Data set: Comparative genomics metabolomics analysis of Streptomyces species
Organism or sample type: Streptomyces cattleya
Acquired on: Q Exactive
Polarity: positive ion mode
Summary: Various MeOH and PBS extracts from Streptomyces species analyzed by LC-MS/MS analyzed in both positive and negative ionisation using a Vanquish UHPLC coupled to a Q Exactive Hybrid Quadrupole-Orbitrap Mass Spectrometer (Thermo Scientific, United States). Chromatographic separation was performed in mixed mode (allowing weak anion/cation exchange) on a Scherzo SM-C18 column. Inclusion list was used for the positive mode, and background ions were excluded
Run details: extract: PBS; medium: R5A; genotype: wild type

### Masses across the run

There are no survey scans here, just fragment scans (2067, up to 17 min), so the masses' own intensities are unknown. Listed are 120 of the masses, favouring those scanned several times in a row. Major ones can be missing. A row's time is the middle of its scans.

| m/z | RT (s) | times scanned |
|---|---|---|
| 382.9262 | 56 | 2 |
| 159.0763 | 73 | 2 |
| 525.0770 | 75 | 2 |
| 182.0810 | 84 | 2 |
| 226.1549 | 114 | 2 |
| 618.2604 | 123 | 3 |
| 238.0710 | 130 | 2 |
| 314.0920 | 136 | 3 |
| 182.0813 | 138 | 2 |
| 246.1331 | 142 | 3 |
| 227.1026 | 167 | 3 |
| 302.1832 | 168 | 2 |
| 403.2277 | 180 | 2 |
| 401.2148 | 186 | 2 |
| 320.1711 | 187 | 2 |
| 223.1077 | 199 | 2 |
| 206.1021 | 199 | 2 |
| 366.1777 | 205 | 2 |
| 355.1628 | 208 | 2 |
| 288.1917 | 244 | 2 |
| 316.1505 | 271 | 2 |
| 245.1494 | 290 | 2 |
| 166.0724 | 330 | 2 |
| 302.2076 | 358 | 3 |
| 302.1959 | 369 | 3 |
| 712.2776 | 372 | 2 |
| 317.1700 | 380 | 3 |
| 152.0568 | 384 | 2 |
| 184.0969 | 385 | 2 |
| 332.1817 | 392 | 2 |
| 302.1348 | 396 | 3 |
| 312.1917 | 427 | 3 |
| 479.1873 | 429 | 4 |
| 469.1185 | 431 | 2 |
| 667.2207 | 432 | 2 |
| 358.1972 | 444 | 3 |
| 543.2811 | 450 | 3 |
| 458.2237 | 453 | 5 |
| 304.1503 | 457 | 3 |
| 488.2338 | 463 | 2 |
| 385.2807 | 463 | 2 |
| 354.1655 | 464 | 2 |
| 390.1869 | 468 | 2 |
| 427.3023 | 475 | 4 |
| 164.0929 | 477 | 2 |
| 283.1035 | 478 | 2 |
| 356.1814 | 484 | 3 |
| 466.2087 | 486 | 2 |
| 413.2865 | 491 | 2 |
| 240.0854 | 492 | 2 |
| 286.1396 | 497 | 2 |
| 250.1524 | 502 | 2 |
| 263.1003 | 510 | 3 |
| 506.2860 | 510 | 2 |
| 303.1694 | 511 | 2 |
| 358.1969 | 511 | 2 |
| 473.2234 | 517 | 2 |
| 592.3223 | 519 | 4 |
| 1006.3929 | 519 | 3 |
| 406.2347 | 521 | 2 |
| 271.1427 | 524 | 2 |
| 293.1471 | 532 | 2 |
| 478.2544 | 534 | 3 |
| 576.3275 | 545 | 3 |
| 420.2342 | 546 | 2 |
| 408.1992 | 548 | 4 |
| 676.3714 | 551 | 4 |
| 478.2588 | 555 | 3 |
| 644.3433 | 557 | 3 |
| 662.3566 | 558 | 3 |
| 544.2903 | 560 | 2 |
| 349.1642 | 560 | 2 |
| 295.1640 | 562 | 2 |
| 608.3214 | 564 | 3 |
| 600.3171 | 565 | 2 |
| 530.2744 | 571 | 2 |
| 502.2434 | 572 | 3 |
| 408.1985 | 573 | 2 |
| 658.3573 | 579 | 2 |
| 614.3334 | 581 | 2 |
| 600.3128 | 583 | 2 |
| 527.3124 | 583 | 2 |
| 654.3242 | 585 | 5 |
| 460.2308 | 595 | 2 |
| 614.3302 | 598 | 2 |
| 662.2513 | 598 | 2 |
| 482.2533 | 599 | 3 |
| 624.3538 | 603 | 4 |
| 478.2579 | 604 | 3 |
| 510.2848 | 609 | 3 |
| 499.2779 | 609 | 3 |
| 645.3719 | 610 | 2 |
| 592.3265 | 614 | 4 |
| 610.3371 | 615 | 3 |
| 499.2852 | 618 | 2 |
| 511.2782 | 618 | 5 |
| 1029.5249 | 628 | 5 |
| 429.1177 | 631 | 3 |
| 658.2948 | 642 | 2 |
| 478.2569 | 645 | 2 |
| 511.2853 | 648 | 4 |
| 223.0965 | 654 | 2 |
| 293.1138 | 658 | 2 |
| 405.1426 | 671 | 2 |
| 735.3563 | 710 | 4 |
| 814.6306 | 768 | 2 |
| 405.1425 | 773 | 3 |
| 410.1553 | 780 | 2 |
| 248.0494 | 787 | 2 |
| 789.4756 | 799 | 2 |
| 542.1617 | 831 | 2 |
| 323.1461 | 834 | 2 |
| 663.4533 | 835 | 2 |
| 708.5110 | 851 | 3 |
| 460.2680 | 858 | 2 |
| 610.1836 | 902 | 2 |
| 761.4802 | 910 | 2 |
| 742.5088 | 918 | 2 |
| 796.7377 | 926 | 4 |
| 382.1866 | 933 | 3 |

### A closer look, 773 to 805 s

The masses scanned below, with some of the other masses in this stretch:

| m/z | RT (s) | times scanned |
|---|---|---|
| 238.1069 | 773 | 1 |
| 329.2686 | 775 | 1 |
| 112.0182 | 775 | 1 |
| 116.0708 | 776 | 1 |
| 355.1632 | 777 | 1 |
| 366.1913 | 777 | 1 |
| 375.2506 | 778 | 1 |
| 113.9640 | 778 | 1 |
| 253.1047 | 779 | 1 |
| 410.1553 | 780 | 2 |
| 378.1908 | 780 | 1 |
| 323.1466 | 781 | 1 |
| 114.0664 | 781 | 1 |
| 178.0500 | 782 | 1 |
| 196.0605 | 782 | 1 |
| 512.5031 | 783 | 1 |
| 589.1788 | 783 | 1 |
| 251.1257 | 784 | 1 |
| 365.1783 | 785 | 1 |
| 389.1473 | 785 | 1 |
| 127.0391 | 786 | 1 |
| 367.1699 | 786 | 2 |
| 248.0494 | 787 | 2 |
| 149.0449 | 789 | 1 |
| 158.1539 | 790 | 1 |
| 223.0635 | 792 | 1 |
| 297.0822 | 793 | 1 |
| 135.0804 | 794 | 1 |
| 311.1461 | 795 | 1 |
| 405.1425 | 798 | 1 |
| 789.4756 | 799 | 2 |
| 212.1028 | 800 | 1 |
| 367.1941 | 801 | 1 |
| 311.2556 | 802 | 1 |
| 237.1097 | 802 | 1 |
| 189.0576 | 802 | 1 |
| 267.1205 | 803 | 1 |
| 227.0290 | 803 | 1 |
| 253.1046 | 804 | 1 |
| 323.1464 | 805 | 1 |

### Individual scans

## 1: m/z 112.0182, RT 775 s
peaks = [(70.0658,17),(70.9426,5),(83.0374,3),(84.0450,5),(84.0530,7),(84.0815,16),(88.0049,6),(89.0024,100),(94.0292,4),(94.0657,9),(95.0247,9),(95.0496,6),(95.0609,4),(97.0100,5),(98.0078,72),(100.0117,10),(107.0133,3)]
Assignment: Not annotated.

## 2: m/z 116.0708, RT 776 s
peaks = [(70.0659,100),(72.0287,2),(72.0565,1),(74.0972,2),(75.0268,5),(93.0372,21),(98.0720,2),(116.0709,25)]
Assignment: Tentatively Proline, O=C(O)C1CCCN1 or a related isomer (C5H9NO2, [M+H]+).
Assigned peaks:
  70.0659 C4H8N+ (loss of CH2O2)
  116.0709 C5H10NO2+ precursor
Structure candidates for C5H9NO2 [M+H]+, most likely first:
  Proline, O=C(O)C1CCCN1: 35%
  other: 65%

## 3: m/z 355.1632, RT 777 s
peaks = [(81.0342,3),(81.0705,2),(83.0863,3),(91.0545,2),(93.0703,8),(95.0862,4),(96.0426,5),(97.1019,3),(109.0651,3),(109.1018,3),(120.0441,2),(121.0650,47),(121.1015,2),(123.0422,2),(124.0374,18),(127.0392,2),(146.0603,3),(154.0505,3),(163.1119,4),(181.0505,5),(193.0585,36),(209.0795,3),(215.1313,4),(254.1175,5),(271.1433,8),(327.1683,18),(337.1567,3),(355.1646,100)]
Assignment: Precursor loses CO to 327.1683. By mass alone: 163.1119 C11H15O+, 154.0505 C7H8NO3+, 127.0392 C6H7O3+, 121.1015 C9H13+, 121.0650 C8H9O+, 109.1018 C8H13+, 109.0651 C7H9O+, 97.1019 C7H13+, 95.0862 C7H11+, 93.0703 C7H9+, 91.0545 C7H7+, 81.0705 C6H9+, 81.0342 C5H5O+.

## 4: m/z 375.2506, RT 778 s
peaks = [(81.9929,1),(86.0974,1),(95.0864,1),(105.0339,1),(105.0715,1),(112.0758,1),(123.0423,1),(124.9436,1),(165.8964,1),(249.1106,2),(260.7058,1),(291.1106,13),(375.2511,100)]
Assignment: Best ion formula, uncertain: C21H36NaO4+. This ion alone may not settle the call.

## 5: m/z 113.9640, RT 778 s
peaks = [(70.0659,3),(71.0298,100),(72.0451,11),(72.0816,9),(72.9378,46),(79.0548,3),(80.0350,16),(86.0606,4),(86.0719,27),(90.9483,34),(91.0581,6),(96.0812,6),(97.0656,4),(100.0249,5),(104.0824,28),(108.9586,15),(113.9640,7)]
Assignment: Probably not a sample metabolite as such: iron adduct ion, FeC2H4NO+. A better scan would help confirm this.

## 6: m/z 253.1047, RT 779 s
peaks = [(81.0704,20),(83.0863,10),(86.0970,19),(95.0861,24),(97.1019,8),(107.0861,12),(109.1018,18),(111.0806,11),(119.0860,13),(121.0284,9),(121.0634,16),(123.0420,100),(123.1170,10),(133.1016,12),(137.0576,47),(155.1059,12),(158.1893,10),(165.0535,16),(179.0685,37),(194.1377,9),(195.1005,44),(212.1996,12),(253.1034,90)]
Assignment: Precursor loses C5H8O4 to 121.0634. By mass alone: 123.1170 C9H15+, 111.0806 C7H11O+, 109.1018 C8H13+, 107.0861 C8H11+, 97.1019 C7H13+, 95.0861 C7H11+, 86.0970 C5H12N+, 83.0863 C6H11+, 81.0704 C6H9+. Commonly read as 86.0970 (leucine or isoleucine immonium), though other structures fit.

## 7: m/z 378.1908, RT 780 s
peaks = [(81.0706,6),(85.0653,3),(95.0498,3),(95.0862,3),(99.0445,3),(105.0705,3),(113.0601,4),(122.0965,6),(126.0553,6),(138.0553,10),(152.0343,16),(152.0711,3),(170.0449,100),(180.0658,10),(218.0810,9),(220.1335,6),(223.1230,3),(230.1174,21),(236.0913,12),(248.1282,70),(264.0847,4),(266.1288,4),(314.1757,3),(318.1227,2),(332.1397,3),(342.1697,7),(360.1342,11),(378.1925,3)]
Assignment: C20H28NO6+; most likely C20H27NO6 as [M+H]+. No structure assigned.
Assigned peaks:
  81.0706 C6H9+
  122.0965 C8H12N+
  126.0553 C6H8NO2+
  138.0553 C7H8NO2+
  152.0343 C7H6NO3+
  170.0449 C7H8NO4+
  180.0658 C9H10NO3+
  218.0810 C12H12NO3+
  220.1335 C13H18NO2+
  230.1174 C14H16NO2+
  236.0913 C12H14NO4+
  248.1282 C14H18NO3+
  342.1697 C20H24NO4+ (loss of 2 H2O)
  378.1925 C20H28NO6+ precursor

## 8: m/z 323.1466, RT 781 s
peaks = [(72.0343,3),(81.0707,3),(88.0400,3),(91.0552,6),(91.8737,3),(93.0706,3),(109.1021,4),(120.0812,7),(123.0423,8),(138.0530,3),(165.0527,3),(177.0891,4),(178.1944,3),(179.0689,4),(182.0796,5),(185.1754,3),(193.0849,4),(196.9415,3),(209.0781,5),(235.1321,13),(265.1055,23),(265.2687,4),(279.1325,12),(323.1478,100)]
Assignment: Precursor loses C6H10O4 to 177.0891. By mass alone: 120.0812 C8H10N+, 93.0706 C7H9+, 88.0400 C3H6NO2+. Commonly read as 120.0812 (phenylalanine immonium), though other structures fit.

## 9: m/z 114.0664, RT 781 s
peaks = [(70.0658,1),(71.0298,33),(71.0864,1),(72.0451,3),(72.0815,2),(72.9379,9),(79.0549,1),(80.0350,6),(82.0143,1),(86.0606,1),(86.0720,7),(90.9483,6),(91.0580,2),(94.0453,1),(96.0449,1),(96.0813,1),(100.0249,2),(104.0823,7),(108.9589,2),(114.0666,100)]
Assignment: Best ion formula, uncertain: C4H8N3O+. Possibly formed in the source.

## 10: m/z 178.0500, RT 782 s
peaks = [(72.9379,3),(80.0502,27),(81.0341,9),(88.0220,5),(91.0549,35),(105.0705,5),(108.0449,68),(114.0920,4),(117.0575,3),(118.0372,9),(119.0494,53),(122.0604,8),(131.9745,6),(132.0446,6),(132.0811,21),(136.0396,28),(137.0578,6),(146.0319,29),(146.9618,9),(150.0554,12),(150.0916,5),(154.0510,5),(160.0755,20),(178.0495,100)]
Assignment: Tentatively N-Acetyl Mesalazine, CC(=O)Nc1ccc(O)c(C(=O)O)c1 (C9H9NO4, [M+H-H2O]+).
Assigned peaks:
  80.0502 C5H6N+ (loss of C4H2O3)
  81.0341 C5H5O+ (loss of C4H3NO2)
  91.0549 C7H7+ (loss of C2HNO3)
  108.0449 C6H6NO+ (loss of C3H2O2)
  119.0494 C8H7O+ (loss of CHNO2)
  122.0604 C7H8NO+ (loss of C2O2)
  132.0446 C8H6NO+ (loss of CH2O2)
  136.0396 C7H6NO2+ (loss of C2H2O)
  150.0554 C8H8NO2+ (loss of CO)
  178.0495 C9H8NO3+ precursor
Structure candidates, most likely first:
  N-Acetyl Mesalazine, CC(=O)Nc1ccc(O)c(C(=O)O)c1 as [M+H-H2O]+: 61%
  4-(furan-2-ylmethylidene)-2-methyl-1,3-oxazol-5-one, CC1=NC(=Cc2ccco2)C(=O)O1 as [M+H]+: 3%
  other: 36%

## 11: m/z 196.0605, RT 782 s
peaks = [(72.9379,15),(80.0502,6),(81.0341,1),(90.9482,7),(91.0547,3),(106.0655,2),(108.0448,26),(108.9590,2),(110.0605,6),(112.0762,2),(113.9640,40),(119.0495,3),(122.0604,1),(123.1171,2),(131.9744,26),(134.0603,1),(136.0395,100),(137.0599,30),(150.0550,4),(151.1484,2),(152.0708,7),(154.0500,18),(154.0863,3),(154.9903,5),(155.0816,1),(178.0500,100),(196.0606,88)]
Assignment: Appears at about the same time as scan 10, and the two masses fit one molecule, C9H9NO4, as [M+H-H2O]+ there and [M+H]+ here. Tentatively N-Acetyl Mesalazine, CC(=O)Nc1ccc(O)c(C(=O)O)c1 (C9H9NO4, [M+H]+). Class: Benzene and substituted derivatives.
Assigned peaks:
  80.0502 C5H6N+
  108.0448 C6H6NO+ (loss of C3H4O3)
  110.0605 C6H8NO+ (loss of C3H2O3)
  136.0395 C7H6NO2+ (loss of C2H4O2)
  137.0599 C8H9O2+ (loss of CHNO2)
  150.0550 C8H8NO2+ (loss of CH2O2)
  152.0708 C8H10NO2+ (loss of CO2)
  154.0500 C7H8NO3+ (loss of C2H2O)
  178.0500 C9H8NO3+ (loss of H2O)
  196.0606 C9H10NO4+ precursor
Structure candidates for C9H9NO4 [M+H]+, most likely first:
  N-Acetyl Mesalazine, CC(=O)Nc1ccc(O)c(C(=O)O)c1: 53%
  other: 47%

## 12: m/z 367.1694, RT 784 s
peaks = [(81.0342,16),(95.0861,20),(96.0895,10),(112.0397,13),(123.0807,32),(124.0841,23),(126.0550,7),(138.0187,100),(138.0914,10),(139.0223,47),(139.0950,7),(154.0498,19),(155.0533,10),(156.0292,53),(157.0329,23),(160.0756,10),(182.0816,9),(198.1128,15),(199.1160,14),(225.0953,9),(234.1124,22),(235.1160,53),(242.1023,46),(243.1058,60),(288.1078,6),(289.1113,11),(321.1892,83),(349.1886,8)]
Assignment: By mass alone: 160.0756 C10H10NO+, 154.0498 C7H8NO3+, 138.0914 C8H12NO+, 126.0550 C6H8NO2+, 123.0807 C8H11O+, 112.0397 C5H6NO2+, 95.0861 C7H11+, 81.0342 C5H5O+.

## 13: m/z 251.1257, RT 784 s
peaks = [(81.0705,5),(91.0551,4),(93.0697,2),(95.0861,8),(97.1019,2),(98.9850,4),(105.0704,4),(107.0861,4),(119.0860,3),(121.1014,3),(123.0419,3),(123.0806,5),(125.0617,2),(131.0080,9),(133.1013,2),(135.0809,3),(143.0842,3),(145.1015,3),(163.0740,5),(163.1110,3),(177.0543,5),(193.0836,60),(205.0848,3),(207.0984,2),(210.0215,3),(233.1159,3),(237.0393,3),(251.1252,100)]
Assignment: C12H20NaO4+; most likely C12H20O4 as [M+Na]+. No structure assigned.
Assigned peaks:
  81.0705 C6H9+
  91.0551 C7H7+
  95.0861 C7H11+
  105.0704 C8H9+
  107.0861 C8H11+
  119.0860 C9H11+
  121.1014 C9H13+
  123.0419 C5H8NaO2+
  123.0806 C8H11O+
  135.0809 C9H11O+
  145.1015 C11H13+
  163.0740 C8H12NaO2+ (loss of C4H8O2)
  193.0836 C9H14NaO3+ (loss of C3H6O)
  205.0848 C10H14NaO3+ (loss of C2H6O)
  233.1159 C12H18NaO3+ (loss of H2O)
  251.1252 C12H20NaO4+ precursor

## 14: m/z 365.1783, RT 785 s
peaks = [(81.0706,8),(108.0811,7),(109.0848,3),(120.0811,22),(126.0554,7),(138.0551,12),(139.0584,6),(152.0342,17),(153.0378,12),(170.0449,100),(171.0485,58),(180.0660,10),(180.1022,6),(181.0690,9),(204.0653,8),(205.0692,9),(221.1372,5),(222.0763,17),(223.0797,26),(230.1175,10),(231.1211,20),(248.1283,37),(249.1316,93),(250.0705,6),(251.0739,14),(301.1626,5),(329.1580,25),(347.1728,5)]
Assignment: Best ion formula, uncertain: C19H26NO6+. The selected precursor is its M+1 isotope peak.

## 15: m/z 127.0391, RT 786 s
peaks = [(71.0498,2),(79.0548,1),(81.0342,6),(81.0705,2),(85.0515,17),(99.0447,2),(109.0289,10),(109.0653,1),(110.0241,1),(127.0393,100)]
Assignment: The ion is C6H7O3+. Class: Phenols.
Assigned peaks:
  71.0498 C4H7O+ (loss of C2O2)
  81.0342 C5H5O+ (loss of CH2O2)
  99.0447 C5H7O2+ (loss of CO)
  109.0289 C6H5O2+ (loss of H2O)
  127.0393 C6H7O3+ precursor

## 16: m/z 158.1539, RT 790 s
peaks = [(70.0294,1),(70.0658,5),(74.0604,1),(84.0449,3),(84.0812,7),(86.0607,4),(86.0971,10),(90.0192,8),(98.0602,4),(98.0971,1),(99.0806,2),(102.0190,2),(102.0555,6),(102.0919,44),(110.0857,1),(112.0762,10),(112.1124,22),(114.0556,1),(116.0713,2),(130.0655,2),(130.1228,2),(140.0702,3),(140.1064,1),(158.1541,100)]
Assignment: C9H20NO+; most likely C9H19NO as [M+H]+. No structure assigned.
Assigned peaks:
  70.0658 C4H8N+ (loss of C5H12O)
  84.0812 C5H10N+ (loss of C4H10O)
  86.0607 C4H8NO+ (loss of C5H12)
  86.0971 C5H12N+ (loss of C4H8O)
  102.0919 C5H12NO+ (loss of C4H8)
  112.1124 C7H14N+ (loss of C2H6O)
  158.1541 C9H20NO+ precursor
Structure candidates for C9H19NO [M+H]+, most likely first:
  N,N-dibutylformamide, CCCCN(C=O)CCCC: 11%
  N-(2-methylpropyl)pentanamide, CCCCC(=O)NCC(C)C: 4%
  other: 85%

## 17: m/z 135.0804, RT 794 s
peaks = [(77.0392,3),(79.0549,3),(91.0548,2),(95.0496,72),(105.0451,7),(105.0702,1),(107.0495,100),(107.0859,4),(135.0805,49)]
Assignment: The ion is C9H11O+. Class: Phenol ethers.
Assigned peaks:
  95.0496 C6H7O+ (loss of C3H4)
  107.0495 C7H7O+ (loss of C2H4)
  107.0859 C8H11+ (loss of CO)
  135.0805 C9H11O+ precursor

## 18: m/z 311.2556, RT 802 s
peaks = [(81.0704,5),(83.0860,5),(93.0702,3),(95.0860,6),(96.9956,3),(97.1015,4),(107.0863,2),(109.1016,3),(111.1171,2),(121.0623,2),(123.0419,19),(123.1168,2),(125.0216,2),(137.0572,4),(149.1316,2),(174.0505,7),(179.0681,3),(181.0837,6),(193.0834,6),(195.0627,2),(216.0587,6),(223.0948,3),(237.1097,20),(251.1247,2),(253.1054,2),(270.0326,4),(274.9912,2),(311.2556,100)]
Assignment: By mass alone: 111.1171 C8H15+, 109.1016 C8H13+, 107.0863 C8H11+, 97.1015 C7H13+, 95.0860 C7H11+, 93.0702 C7H9+, 83.0860 C6H11+, 81.0704 C6H9+.

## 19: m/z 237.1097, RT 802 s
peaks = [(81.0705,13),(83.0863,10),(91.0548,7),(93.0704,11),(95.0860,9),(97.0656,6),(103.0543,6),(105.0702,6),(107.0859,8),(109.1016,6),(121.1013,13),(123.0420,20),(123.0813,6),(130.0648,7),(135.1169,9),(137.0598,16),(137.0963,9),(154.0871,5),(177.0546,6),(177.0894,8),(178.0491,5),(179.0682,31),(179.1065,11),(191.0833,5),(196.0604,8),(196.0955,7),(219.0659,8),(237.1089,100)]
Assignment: Best ion formula, uncertain: C11H18NaO4+.
Assigned peaks:
  81.0705 C6H9+
  83.0863 C6H11+
  91.0548 C7H7+
  93.0704 C7H9+
  95.0860 C7H11+
  97.0656 C6H9O+
  103.0543 C8H7+
  105.0702 C8H9+
  107.0859 C8H11+
  109.1016 C8H13+
  121.1013 C9H13+
  123.0420 C5H8NaO2+
  123.0813 C8H11O+
  135.1169 C10H15+
  137.0598 C8H9O2+
  137.0963 C9H13O+
  177.0894 C9H14NaO2+ (loss of C2H4O2)
  179.0682 C8H12NaO3+ (loss of C3H6O)
  179.1065 C11H15O2+
  237.1089 C11H18NaO4+ precursor

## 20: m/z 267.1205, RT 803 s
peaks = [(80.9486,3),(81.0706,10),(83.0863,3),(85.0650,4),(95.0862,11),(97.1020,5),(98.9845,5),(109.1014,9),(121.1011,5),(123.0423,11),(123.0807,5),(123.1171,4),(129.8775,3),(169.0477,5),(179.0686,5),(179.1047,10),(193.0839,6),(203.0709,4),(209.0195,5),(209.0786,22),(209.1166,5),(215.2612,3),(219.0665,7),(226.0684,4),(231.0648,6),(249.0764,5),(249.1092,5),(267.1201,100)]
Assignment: Best ion formula, uncertain: C12H20NaO5+.
Assigned peaks:
  81.0706 C6H9+
  83.0863 C6H11+
  85.0650 C5H9O+
  95.0862 C7H11+
  97.1020 C7H13+
  109.1014 C8H13+
  121.1011 C9H13+
  123.0423 C5H8NaO2+
  123.0807 C8H11O+
  123.1171 C9H15+
  169.0477 C6H10NaO4+ (loss of C6H10O)
  179.0686 C8H12NaO3+ (loss of C4H8O2)
  179.1047 C9H16NaO2+ (loss of C3H4O3)
  193.0839 C9H14NaO3+ (loss of C3H6O2)
  209.0786 C9H14NaO4+ (loss of C3H6O)
  267.1201 C12H20NaO5+ precursor

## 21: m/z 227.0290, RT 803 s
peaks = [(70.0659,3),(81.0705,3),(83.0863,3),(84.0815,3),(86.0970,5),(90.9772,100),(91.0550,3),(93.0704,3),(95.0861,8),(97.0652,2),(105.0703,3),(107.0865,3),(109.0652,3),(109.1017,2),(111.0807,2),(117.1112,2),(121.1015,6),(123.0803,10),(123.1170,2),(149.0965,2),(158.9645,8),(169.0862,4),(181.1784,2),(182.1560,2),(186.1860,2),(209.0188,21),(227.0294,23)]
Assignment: Candidate ion formulas, none certain: C10H12O2PS+, score 0.21. Precursor loses H2O to 209.0188.

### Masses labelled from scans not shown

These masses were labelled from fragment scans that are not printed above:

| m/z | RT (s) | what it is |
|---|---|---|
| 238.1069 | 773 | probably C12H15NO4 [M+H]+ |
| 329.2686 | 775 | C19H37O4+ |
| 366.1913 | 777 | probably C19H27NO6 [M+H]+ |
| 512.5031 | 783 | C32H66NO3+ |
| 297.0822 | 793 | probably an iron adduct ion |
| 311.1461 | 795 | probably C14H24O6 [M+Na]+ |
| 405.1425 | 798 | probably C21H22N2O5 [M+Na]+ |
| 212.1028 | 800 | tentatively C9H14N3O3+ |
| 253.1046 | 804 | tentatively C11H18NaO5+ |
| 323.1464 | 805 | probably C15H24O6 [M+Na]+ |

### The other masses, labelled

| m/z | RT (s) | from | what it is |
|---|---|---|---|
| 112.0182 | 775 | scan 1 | unlabelled |
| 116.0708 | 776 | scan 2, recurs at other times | tentatively Proline or an isomer, C5H9NO2 [M+H]+ (perhaps background, or a peak's tail) |
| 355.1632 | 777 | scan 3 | unlabelled |
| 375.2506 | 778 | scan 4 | tentatively C21H36NaO4+ |
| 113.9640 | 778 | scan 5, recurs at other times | probably an iron adduct ion (perhaps background, or a peak's tail) |
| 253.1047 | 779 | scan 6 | unlabelled |
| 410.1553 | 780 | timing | probably [M+2Na-H]+ of the molecule that gives 366.1913 (C19H27NO6) |
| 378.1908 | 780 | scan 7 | probably C20H27NO6 [M+H]+ |
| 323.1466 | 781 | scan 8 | unlabelled |
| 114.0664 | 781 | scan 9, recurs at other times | tentatively C4H8N3O+ (perhaps background, or a peak's tail) |
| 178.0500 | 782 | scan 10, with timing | probably [M+H-H2O]+ of the molecule that gives 196.0605 (tentatively N-Acetyl Mesalazine) |
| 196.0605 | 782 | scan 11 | tentatively N-Acetyl Mesalazine, C9H9NO4 [M+H]+ |
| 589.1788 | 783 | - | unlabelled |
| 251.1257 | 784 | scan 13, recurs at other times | probably C12H20O4 [M+Na]+ (perhaps background, or a peak's tail) |
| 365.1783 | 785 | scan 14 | perhaps an isotope peak of C19H26NO6+ |
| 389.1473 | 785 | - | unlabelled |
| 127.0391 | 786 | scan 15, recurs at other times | C6H7O3+ (perhaps background, or a peak's tail) |
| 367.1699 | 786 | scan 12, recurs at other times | unlabelled (perhaps background, or a peak's tail) |
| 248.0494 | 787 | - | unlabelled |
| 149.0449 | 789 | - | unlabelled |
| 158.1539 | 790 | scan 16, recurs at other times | probably C9H19NO [M+H]+ (perhaps background, or a peak's tail) |
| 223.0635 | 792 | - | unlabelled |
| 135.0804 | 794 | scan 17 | C9H11O+ |
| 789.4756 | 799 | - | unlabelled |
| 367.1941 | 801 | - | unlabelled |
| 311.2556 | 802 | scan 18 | unlabelled |
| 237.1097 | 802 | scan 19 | tentatively C11H18NaO4+ |
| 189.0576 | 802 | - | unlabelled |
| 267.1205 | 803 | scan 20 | tentatively C12H20NaO5+ |
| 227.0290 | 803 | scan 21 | unlabelled |

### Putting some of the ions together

- At 777 s, 2 masses probably come from one molecule, C19H27NO6: 366.1913 [M+H]+ and 410.1553 [M+2Na-H]+.
- At 782 s, 2 masses probably come from one molecule, tentatively N-Acetyl Mesalazine (C9H9NO4): 196.0605 [M+H]+ and 178.0500 [M+H-H2O]+.